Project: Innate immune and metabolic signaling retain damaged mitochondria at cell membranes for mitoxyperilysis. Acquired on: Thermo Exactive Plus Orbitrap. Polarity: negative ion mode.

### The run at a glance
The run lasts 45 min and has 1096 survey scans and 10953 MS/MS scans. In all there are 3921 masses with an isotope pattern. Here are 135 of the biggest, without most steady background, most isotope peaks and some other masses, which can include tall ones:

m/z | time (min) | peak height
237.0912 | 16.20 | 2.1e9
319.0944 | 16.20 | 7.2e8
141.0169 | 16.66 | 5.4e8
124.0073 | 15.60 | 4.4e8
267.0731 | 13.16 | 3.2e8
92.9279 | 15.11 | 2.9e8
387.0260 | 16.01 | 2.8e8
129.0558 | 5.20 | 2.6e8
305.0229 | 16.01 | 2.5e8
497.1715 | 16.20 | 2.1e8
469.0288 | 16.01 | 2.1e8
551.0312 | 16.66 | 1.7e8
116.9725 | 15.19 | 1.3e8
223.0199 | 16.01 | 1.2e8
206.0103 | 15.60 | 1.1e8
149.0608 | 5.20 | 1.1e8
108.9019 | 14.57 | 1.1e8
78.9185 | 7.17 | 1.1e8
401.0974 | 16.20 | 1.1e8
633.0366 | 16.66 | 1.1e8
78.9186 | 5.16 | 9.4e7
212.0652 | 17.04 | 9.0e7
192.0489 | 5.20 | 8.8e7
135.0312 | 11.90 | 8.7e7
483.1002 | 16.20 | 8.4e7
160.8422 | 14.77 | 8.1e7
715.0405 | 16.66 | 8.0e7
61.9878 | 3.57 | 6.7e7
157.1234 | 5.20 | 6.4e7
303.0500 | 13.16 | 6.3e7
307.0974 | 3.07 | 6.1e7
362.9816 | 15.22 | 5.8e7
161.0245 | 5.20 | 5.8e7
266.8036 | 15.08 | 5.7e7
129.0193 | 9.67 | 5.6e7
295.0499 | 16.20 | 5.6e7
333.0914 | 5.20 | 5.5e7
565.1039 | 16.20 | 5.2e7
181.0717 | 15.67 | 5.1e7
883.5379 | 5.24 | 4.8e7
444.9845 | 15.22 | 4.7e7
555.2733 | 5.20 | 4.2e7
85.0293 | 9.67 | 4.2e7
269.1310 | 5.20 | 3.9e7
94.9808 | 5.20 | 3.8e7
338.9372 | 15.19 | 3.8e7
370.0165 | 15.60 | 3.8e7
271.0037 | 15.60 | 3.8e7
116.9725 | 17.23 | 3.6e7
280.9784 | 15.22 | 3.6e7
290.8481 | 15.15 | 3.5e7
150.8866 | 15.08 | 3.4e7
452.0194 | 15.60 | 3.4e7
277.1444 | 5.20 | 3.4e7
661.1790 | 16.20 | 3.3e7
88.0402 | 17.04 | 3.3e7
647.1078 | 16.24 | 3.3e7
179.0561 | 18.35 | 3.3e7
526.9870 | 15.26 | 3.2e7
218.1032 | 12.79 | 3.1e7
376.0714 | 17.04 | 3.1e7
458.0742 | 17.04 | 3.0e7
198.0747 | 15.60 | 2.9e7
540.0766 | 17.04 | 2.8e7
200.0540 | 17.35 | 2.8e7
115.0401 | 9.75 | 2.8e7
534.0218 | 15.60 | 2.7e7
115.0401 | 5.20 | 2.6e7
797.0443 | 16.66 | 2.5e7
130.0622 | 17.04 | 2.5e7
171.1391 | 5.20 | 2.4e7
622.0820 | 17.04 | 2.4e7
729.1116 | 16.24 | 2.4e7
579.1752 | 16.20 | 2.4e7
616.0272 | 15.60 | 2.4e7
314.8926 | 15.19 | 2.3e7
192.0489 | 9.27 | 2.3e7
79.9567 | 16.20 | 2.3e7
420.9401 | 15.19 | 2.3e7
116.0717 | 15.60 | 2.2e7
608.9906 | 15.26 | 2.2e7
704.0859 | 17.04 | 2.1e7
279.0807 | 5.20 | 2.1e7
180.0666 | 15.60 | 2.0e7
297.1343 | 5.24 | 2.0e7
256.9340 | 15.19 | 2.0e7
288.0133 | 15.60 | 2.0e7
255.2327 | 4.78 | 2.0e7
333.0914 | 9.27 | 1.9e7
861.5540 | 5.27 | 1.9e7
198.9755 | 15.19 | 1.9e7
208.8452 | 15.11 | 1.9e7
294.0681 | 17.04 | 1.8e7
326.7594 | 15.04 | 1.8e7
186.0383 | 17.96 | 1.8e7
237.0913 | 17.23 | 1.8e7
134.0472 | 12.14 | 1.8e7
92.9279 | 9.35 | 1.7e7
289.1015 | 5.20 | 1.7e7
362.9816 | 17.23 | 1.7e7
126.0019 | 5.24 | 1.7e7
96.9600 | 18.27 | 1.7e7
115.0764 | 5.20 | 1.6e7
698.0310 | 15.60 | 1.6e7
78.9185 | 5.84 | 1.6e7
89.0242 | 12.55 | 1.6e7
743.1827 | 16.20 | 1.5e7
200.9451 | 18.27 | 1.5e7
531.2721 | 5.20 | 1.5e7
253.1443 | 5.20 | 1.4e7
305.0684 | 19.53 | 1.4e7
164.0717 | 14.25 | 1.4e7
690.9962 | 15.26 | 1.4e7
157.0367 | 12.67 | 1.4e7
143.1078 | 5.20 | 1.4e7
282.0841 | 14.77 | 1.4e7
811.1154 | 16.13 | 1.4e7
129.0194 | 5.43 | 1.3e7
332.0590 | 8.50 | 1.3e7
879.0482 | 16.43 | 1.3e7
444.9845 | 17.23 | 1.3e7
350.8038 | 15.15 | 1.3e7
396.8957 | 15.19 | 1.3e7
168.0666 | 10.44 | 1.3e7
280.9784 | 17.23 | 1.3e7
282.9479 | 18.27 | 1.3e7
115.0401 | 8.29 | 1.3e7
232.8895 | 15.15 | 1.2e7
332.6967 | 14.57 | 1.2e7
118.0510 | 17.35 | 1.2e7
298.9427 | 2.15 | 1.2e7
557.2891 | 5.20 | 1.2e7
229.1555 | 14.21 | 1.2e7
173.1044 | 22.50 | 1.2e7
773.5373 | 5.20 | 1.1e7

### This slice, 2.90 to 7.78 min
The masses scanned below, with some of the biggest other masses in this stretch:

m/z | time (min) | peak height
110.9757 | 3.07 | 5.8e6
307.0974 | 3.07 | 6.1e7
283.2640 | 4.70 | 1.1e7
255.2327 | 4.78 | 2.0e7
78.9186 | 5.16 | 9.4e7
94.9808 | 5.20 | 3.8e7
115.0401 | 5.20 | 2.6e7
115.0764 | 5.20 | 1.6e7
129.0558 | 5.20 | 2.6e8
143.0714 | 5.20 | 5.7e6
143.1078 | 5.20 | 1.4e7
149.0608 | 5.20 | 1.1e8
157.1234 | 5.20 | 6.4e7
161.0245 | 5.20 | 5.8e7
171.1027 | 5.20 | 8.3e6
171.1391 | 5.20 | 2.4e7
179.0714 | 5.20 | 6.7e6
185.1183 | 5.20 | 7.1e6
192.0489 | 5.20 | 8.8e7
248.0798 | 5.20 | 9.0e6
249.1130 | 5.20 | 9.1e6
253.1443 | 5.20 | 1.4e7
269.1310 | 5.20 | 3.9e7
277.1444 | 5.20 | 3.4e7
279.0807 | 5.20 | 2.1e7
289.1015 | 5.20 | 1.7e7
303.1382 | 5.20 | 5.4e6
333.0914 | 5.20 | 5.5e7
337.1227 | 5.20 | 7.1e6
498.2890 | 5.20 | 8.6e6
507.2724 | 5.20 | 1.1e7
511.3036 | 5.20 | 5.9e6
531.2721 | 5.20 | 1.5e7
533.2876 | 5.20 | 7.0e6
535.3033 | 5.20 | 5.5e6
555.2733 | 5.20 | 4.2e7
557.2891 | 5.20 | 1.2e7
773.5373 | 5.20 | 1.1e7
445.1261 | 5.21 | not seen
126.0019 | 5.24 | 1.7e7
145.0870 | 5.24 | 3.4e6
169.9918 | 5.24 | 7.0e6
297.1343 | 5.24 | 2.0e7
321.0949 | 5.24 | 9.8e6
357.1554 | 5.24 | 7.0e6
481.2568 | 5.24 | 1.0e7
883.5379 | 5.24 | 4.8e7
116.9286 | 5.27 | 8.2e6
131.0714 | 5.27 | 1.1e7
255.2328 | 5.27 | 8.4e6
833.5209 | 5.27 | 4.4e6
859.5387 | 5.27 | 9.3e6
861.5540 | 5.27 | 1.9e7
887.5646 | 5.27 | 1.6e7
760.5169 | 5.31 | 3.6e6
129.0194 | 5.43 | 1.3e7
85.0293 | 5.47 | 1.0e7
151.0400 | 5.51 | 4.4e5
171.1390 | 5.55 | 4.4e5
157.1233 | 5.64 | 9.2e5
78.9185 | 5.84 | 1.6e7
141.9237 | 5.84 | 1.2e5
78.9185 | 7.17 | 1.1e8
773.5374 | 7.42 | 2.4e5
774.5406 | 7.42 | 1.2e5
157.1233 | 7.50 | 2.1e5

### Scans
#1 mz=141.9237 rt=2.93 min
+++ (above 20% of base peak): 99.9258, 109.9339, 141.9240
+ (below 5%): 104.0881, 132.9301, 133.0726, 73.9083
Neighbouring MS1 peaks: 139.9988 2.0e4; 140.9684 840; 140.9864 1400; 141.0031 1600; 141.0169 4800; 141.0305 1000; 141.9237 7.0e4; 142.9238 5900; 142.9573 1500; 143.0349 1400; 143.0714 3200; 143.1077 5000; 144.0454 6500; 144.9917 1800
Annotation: Likely inorganic or metal-containing ion. Estimated probability 0.65.

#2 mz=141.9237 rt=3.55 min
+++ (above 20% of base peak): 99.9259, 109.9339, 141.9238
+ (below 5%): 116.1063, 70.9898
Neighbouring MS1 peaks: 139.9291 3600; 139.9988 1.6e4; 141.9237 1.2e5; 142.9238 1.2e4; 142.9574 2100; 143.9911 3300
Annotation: Likely inorganic or metal-containing ion. Estimated probability 0.65.

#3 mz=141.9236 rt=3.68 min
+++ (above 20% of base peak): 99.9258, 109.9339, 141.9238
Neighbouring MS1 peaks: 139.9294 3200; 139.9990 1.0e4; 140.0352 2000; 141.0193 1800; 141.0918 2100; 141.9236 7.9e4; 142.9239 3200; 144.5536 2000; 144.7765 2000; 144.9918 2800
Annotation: Likely inorganic or metal-containing ion. This scan alone may not settle the call. Estimated probability 0.72.

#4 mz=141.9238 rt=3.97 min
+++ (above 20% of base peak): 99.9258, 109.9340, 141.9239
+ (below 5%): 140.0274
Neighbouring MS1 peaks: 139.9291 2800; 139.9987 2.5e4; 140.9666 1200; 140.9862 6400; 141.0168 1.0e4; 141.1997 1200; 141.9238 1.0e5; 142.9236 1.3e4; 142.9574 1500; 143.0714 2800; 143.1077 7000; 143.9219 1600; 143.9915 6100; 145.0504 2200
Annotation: Likely inorganic or metal-containing ion. Estimated probability 0.65.

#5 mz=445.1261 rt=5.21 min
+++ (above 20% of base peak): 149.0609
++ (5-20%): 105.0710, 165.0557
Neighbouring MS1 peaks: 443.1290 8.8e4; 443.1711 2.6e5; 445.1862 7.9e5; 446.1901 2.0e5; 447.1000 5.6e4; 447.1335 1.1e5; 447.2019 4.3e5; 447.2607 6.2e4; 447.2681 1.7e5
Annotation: Formula candidates: C22H25N2O4S2-, score 0.49; C21H21N2O9-, score 0.43. By mass alone: 105.0710 C8H9-.

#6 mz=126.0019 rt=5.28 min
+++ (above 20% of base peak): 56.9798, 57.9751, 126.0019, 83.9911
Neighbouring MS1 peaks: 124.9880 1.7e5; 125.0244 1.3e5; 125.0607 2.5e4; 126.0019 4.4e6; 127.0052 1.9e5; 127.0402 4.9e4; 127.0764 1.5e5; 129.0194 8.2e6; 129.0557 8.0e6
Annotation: Ion C5H4NOS-, likely [M-H]- of C5H5NOS; structure open. Estimated probability 0.99.
Possible structures for C5H5NOS [M-H]- (probability): 0.11 2-sulfanyl-1H-pyridin-4-one, O=c1cc[nH]c(S)c1; 0.04 2-Acetylthiazole, CC(=O)c1nccs1; 0.85 something else
Peak assignments: 56.9798: C2HS-; 57.9751: CNS-; 83.9911: C3H2NS-; 126.0019: C5H4NOS- (precursor)

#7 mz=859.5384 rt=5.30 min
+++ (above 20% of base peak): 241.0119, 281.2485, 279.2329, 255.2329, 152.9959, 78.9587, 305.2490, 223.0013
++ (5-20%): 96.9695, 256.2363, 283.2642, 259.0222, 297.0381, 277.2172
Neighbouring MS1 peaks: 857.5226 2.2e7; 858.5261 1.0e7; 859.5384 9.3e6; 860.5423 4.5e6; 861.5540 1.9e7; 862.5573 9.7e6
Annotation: [M-H]- of PI 36:3, C45H81O13P (rule-based lipid annotation).
Peak assignments: 78.9587: O3P-; 96.9695: H2O4P-; 152.9959: C3H6O5P-; 223.0013: C6H8O7P-; 241.0119: C6H10O8P-; 255.2329: C16H31O2-; 259.0222: C6H12O9P-; 277.2172: C18H29O2-; 279.2329: C18H31O2-; 281.2485: C18H33O2-; 283.2642: C18H35O2-; 297.0381: C9H14O9P-; 305.2490: C20H33O2-

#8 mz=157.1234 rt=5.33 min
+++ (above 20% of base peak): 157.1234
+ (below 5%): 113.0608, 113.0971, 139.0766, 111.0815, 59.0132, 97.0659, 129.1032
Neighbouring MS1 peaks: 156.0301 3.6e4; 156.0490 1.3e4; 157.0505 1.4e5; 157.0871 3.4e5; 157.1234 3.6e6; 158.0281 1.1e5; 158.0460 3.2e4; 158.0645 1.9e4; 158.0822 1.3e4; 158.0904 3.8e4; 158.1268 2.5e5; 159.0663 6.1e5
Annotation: Ion C9H17O2-, likely [M-H]- of C9H18O2; structure open. Estimated probability 0.99. Likely class: Fatty Acyls.
Possible structures for C9H18O2 [M-H]- (probability): 0.06 Perlargonic acid, CCCCCCCCC(=O)O; 0.05 3,4,5-trimethylhexanoic acid, CC(C)C(C)C(C)CC(=O)O; 0.05 2-ethylheptanoic acid, CCCCCC(CC)C(=O)O; 0.04 4-methyl-3-propan-2-ylpentanoic acid, CC(C)C(CC(=O)O)C(C)C; 0.04 3,5,5-trimethyl-hexanoic acid, CC(CC(=O)O)CC(C)(C)C; 0.76 something else
Peak assignments: 59.0132: C2H3O2-; 97.0659: C6H9O-; 111.0815: C7H11O-; 113.0608: C6H9O2-; 113.0971: C7H13O-; 157.1234: C9H17O2- (precursor)

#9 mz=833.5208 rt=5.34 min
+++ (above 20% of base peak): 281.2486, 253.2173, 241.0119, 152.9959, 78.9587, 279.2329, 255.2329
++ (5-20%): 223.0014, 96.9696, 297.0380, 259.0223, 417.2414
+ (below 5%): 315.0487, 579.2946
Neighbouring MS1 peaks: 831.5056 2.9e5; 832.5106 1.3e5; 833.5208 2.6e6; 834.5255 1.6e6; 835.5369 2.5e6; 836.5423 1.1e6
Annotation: Fragments are those of a phosphatidylinositol. Mass fits PI 16:1_18:1, C43H79O13P, as [M-H]-.
Peak assignments: 78.9587: O3P-; 96.9696: H2O4P-; 152.9959: C3H6O5P-; 223.0014: C6H8O7P-; 241.0119: C6H10O8P-; 253.2173: C16H29O2-; 255.2329: C16H31O2-; 259.0223: C6H12O9P-; 279.2329: C18H31O2-; 281.2486: C18H33O2-; 297.0380: C9H14O9P-; 315.0487: C9H16O10P-; 417.2414: C21H38O6P-

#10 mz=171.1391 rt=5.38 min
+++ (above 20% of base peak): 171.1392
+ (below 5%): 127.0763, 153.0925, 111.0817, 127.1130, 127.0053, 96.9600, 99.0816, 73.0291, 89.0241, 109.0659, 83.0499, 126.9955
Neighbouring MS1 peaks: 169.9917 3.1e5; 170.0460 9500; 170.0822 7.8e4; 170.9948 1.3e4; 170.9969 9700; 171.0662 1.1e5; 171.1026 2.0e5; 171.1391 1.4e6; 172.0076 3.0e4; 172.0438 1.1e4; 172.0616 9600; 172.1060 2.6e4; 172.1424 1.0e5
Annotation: Ion C10H19O2-, likely [M-H]- of C10H20O2; structure open. Estimated probability 0.96.
Peak assignments: 73.0291: C3H5O2-; 83.0499: C5H7O-; 99.0816: C6H11O-; 109.0659: C7H9O-; 111.0817: C7H11O-; 127.0763: C7H11O2-; 127.1130: C8H15O-; 171.1392: C10H19O2- (precursor)

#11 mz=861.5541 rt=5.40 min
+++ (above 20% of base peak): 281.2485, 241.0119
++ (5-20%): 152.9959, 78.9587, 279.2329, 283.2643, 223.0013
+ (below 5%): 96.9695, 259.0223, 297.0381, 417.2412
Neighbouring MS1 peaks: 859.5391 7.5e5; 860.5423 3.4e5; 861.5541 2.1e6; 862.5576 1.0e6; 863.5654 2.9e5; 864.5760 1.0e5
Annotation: Fragments are those of a phosphatidylinositol. Mass fits PI 18:1_18:1, C45H83O13P, as [M-H]-.
Peak assignments: 78.9587: O3P-; 96.9695: H2O4P-; 152.9959: C3H6O5P-; 223.0013: C6H8O7P-; 241.0119: C6H10O8P-; 259.0223: C6H12O9P-; 279.2329: C18H31O2-; 281.2485: C18H33O2-; 283.2643: C18H35O2-; 297.0381: C9H14O9P-

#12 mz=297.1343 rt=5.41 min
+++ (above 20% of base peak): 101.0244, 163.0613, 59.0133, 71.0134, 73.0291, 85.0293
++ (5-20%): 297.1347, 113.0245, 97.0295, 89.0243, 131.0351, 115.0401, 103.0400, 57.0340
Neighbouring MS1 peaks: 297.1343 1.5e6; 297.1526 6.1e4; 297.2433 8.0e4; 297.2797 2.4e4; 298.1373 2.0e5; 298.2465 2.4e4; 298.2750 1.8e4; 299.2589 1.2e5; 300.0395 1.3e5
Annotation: Ion C15H21O6-, likely [M-H]- of C15H22O6; structure open. Estimated probability 0.99.
Peak assignments: 57.0340: C3H5O-; 59.0133: C2H3O2-; 71.0134: C3H3O2-; 73.0291: C3H5O2-; 85.0293: C4H5O2-; 89.0243: C3H5O3-; 97.0295: C5H5O2-; 101.0244: C4H5O3-; 103.0400: C4H7O3-; 113.0245: C5H5O3-; 115.0401: C5H7O3-; 131.0351: C5H7O4-; 163.0613: C6H11O5-; 297.1347: C15H21O6- (precursor)

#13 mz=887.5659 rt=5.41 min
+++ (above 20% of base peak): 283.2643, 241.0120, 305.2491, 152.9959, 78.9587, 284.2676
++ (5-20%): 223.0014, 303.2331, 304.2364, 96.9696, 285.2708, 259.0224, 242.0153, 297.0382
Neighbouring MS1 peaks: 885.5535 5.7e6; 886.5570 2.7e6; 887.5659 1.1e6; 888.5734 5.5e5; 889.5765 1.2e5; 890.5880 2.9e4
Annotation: Fragments are those of a phosphatidylinositol. Mass fits PI 18:0_20:3, C47H85O13P, as [M-H]-. Double-bond positions are not determined.
Peak assignments: 78.9587: O3P-; 96.9696: H2O4P-; 152.9959: C3H6O5P-; 223.0014: C6H8O7P-; 241.0120: C6H10O8P-; 259.0224: C6H12O9P-; 283.2643: C18H35O2-; 297.0382: C9H14O9P-; 303.2331: C20H31O2-; 305.2491: C20H33O2-

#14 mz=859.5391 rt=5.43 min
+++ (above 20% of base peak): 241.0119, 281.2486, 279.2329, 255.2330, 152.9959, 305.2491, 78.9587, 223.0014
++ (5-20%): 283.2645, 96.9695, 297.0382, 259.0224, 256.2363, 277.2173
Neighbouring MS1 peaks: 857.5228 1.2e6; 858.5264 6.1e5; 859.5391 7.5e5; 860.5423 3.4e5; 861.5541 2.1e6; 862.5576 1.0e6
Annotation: Ion C45H80O13P-, likely [M-H]- of C45H81O13P; structure open. Estimated probability 0.99. Likely class: Glycerophospholipids.
Peak assignments: 78.9587: O3P-; 96.9695: H2O4P-; 152.9959: C3H6O5P-; 223.0014: C6H8O7P-; 241.0119: C6H10O8P-; 255.2330: C16H31O2-; 259.0224: C6H12O9P-; 277.2173: C18H29O2-; 279.2329: C18H31O2-; 281.2486: C18H33O2-; 283.2645: C18H35O2-; 297.0382: C9H14O9P-; 305.2491: C20H33O2-

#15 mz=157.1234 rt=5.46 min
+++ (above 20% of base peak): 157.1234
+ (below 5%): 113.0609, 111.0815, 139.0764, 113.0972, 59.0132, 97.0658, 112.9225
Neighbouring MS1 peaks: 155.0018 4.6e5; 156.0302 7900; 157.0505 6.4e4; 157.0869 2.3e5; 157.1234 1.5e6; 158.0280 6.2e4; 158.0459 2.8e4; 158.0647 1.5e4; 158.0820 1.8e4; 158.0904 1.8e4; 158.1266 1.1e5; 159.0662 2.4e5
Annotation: Ion C9H17O2-, likely [M-H]- of C9H18O2; structure open. Estimated probability 0.99. Likely class: Fatty Acyls.
Possible structures for C9H18O2 [M-H]- (probability): 0.06 Perlargonic acid, CCCCCCCCC(=O)O; 0.05 3,4,5-trimethylhexanoic acid, CC(C)C(C)C(C)CC(=O)O; 0.05 2-ethylheptanoic acid, CCCCCC(CC)C(=O)O; 0.04 4-methyl-3-propan-2-ylpentanoic acid, CC(C)C(CC(=O)O)C(C)C; 0.04 3,5,5-trimethyl-hexanoic acid, CC(CC(=O)O)CC(C)(C)C; 0.76 something else
Peak assignments: 59.0132: C2H3O2-; 97.0658: C6H9O-; 111.0815: C7H11O-; 113.0609: C6H9O2-; 113.0972: C7H13O-; 157.1234: C9H17O2- (precursor)

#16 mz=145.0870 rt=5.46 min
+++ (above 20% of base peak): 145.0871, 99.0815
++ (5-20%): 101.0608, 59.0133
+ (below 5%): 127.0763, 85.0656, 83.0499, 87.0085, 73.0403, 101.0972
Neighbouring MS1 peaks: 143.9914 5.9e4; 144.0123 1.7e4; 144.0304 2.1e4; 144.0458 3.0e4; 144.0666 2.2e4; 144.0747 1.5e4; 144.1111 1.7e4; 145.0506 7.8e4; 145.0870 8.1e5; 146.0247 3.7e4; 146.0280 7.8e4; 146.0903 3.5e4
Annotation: The ion is C7H13O3-. Estimated probability 1.00.
Peak assignments: 59.0133: C2H3O2-; 83.0499: C5H7O-; 85.0656: C5H9O-; 87.0085: C3H3O3-; 99.0815: C6H11O-; 101.0608: C5H9O2-; 101.0972: C6H13O-; 127.0763: C7H11O2-; 145.0871: C7H13O3- (precursor)

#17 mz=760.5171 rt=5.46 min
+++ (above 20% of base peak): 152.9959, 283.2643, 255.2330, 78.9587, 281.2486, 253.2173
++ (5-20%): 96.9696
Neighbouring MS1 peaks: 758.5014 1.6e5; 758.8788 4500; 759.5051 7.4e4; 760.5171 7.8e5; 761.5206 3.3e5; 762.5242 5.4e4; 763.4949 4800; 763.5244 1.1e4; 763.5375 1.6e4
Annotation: Ion C40H75NO10P-, likely [M-H]- of C40H76NO10P; structure open. Estimated probability 0.97.
Peak assignments: 78.9587: O3P-; 96.9696: H2O4P-; 152.9959: C3H6O5P-; 253.2173: C16H29O2-; 255.2330: C16H31O2-; 281.2486: C18H33O2-; 283.2643: C18H35O2-

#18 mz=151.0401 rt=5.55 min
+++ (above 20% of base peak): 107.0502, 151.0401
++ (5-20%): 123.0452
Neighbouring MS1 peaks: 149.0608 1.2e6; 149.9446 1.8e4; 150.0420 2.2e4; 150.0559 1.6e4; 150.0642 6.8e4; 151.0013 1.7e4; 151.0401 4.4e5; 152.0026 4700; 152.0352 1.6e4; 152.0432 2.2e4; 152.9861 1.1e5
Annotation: Ion C8H7O3-, likely [M-H]- of C8H8O3; structure open. Estimated probability 0.99.
Possible structures for C8H8O3 [M-H]- (probability): 0.19 4-hydroxyphenylacetic acid, O=C(O)Cc1ccc(O)cc1; 0.03 Mandelic acid, O=C(O)C(O)c1ccccc1; 0.78 something else
Peak assignments: 107.0502: C7H7O-; 123.0452: C7H7O2-; 151.0401: C8H7O3- (precursor)

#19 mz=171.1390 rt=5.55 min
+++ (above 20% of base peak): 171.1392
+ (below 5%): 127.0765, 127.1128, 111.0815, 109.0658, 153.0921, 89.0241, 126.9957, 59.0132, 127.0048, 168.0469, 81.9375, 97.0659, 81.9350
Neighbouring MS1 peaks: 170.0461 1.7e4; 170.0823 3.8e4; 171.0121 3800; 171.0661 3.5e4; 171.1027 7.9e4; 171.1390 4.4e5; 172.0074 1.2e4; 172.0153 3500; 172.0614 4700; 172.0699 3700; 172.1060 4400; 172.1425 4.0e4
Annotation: Ion C10H19O2-, likely [M-H]- of C10H20O2; structure open. Estimated probability 0.95.
Peak assignments: 59.0132: C2H3O2-; 97.0659: C6H9O-; 109.0658: C7H9O-; 111.0815: C7H11O-; 127.0765: C7H11O2-; 127.1128: C8H15O-; 171.1392: C10H19O2- (precursor)

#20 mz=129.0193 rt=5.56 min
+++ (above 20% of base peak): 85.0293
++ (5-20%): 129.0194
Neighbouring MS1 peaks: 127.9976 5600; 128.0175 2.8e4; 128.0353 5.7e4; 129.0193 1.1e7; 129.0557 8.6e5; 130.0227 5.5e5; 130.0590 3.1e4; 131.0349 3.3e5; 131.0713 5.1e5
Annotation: Ion C5H5O4-, likely [M-H]- of C5H6O4; structure open. Estimated probability 0.99.
Possible structures for C5H6O4 [M-H]- (probability): 0.20 Itaconic acid, C=C(CC(=O)O)C(=O)O; 0.04 3-hydroxy-4-oxopent-2-enoic acid, CC(=O)C(O)=CC(=O)O; 0.76 something else
Peak assignments: 85.0293: C4H5O2-; 129.0194: C5H5O4- (precursor)

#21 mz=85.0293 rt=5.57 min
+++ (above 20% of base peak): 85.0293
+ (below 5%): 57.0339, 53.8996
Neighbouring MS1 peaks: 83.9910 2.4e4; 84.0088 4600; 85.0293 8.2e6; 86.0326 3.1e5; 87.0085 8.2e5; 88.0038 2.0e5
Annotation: Appears at about the same time as scan 20, whose fragments include this mass, so it may be a piece formed before the scan. Without that clue: The ion is C4H5O2-. Possibly formed in the source. Estimated probability 0.98.
Peak assignments: 57.0339: C3H5O-; 85.0293: C4H5O2- (precursor)

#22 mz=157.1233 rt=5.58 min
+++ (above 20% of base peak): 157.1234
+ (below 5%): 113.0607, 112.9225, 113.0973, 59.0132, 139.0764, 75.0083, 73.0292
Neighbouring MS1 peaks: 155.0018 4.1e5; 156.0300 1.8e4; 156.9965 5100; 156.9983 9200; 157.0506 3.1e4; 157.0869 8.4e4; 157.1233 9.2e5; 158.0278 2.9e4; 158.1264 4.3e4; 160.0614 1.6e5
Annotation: Ion C9H17O2-, likely [M-H]- of C9H18O2; structure open. Estimated probability 0.98. Likely class: Fatty Acyls.
Possible structures for C9H18O2 [M-H]- (probability): 0.06 Heptyl acetate, CCCCCCCOC(C)=O; 0.05 3,4,5-trimethylhexanoic acid, CC(C)C(C)C(C)CC(=O)O; 0.05 4-methyl-3-propan-2-ylpentanoic acid, CC(C)C(CC(=O)O)C(C)C; 0.04 Perlargonic acid, CCCCCCCCC(=O)O; 0.80 something else
Peak assignments: 59.0132: C2H3O2-; 73.0292: C3H5O2-; 113.0607: C6H9O2-; 113.0973: C7H13O-; 157.1234: C9H17O2- (precursor)

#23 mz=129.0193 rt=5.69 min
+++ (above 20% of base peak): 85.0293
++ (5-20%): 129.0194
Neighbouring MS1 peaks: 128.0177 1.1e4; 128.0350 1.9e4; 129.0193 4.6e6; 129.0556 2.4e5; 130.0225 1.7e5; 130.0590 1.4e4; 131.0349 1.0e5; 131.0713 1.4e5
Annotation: Ion C5H5O4-, likely [M-H]- of C5H6O4; structure open. Estimated probability 0.99.
Possible structures for C5H6O4 [M-H]- (probability): 0.20 Itaconic acid, C=C(CC(=O)O)C(=O)O; 0.04 3-hydroxy-4-oxopent-2-enoic acid, CC(=O)C(O)=CC(=O)O; 0.76 something else
Peak assignments: 85.0293: C4H5O2-; 129.0194: C5H5O4- (precursor)

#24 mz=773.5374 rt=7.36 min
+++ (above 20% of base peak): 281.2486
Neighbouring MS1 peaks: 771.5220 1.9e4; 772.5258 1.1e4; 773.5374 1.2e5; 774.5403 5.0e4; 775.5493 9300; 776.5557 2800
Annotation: Ion C42H78O10P-, likely [M-H]- of C42H79O10P; structure open. Estimated probability 0.93. Likely class: Glycerophospholipids.
Peak assignments: 281.2486: C18H33O2-

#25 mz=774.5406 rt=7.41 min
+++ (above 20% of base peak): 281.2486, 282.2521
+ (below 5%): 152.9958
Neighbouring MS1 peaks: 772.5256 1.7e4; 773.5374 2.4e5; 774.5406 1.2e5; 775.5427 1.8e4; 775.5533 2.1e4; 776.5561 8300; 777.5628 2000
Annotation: Tentative composition C42H78O10P-.

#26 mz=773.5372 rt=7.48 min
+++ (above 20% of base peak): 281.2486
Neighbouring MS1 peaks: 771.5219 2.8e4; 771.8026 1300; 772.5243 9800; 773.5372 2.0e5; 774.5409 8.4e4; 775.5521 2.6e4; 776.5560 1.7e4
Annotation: Ion C42H78O10P-, likely [M-H]- of C42H79O10P; structure open. Estimated probability 0.93. Likely class: Glycerophospholipids.
Peak assignments: 281.2486: C18H33O2-

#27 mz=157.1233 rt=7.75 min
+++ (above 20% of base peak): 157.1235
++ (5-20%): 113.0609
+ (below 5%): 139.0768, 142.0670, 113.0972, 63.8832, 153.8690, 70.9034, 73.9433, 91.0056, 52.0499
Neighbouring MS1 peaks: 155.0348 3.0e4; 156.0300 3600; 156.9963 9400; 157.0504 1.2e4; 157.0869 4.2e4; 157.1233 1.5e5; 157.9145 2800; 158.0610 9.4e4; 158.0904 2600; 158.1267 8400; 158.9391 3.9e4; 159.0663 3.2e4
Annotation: Ion C9H17O2-, likely [M-H]- of C9H18O2; structure open.

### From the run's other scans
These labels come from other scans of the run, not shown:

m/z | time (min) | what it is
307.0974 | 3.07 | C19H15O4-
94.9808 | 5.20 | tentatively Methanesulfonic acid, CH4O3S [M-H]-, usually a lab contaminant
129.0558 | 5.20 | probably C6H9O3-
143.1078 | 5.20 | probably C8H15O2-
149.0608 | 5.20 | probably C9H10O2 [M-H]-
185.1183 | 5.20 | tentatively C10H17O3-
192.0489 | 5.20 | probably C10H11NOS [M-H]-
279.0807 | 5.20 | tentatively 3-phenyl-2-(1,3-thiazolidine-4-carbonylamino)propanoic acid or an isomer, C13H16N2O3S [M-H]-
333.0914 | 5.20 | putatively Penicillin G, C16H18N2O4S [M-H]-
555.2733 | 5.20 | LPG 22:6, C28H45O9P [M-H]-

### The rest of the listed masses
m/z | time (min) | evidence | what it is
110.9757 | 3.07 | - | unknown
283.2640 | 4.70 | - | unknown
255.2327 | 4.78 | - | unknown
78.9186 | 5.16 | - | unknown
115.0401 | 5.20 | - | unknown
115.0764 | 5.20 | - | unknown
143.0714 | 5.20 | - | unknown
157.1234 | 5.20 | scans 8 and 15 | probably C9H18O2 [M-H]-
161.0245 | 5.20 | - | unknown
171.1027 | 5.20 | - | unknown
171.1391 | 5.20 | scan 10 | probably C10H20O2 [M-H]-
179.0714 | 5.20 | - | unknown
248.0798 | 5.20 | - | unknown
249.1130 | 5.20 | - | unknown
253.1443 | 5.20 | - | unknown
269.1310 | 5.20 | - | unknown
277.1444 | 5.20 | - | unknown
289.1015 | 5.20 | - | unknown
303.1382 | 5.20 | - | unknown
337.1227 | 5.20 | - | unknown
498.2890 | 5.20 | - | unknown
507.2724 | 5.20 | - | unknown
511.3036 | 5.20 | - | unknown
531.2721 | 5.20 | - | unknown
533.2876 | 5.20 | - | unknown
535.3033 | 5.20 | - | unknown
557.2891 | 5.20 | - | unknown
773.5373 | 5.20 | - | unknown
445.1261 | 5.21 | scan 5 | unknown
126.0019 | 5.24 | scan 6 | probably C5H5NOS [M-H]-
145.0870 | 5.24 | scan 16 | C7H13O3-
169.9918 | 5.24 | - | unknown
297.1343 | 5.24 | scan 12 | probably C15H22O6 [M-H]-
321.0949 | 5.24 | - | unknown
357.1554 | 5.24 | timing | probably [M+CH3COO]- of the molecule that gives 297.1343 (C15H22O6)
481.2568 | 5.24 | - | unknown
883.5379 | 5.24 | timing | probably [M+Na-2H]- of the molecule that gives 861.5540 (PI 18:1_18:1)
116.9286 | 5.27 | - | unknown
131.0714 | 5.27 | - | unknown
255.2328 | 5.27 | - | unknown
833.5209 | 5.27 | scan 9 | PI 16:1_18:1, C43H79O13P [M-H]-
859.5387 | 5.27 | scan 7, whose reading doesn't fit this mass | unknown
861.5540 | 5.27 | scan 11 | PI 18:1_18:1, C45H83O13P [M-H]-
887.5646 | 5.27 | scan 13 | PI 18:0_20:3, C47H85O13P [M-H]-
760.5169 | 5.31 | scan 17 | probably C40H76NO10P [M-H]-
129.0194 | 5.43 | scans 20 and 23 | probably C5H6O4 [M-H]-
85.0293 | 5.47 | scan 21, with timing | C4H5O2-, probably an in-source fragment of the molecule that gives 129.0194 (C5H6O4)
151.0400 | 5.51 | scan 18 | probably C8H8O3 [M-H]-
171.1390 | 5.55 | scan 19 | probably C10H20O2 [M-H]-
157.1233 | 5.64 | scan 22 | probably C9H18O2 [M-H]-
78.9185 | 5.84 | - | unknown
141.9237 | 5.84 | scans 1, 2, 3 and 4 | probably an inorganic or metal-containing ion
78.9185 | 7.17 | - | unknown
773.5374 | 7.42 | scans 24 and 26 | probably C42H79O10P [M-H]-
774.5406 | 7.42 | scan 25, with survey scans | probably an isotope peak of 773.5374
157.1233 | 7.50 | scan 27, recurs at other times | probably C9H18O2 [M-H]- (perhaps background, or a peak's tail)

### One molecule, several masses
- At 5.24 min, 2 masses probably come from one molecule, C15H22O6: 297.1343 [M-H]- and 357.1554 [M+CH3COO]-.
- At 5.27 min, 2 masses probably come from one molecule, PI 18:1_18:1 (C45H83O13P): 861.5540 [M-H]- and 883.5379 [M+Na-2H]-.
- At 5.43 min, 2 masses probably come from one molecule, C5H6O4: 129.0194 [M-H]- and 85.0293 fragment.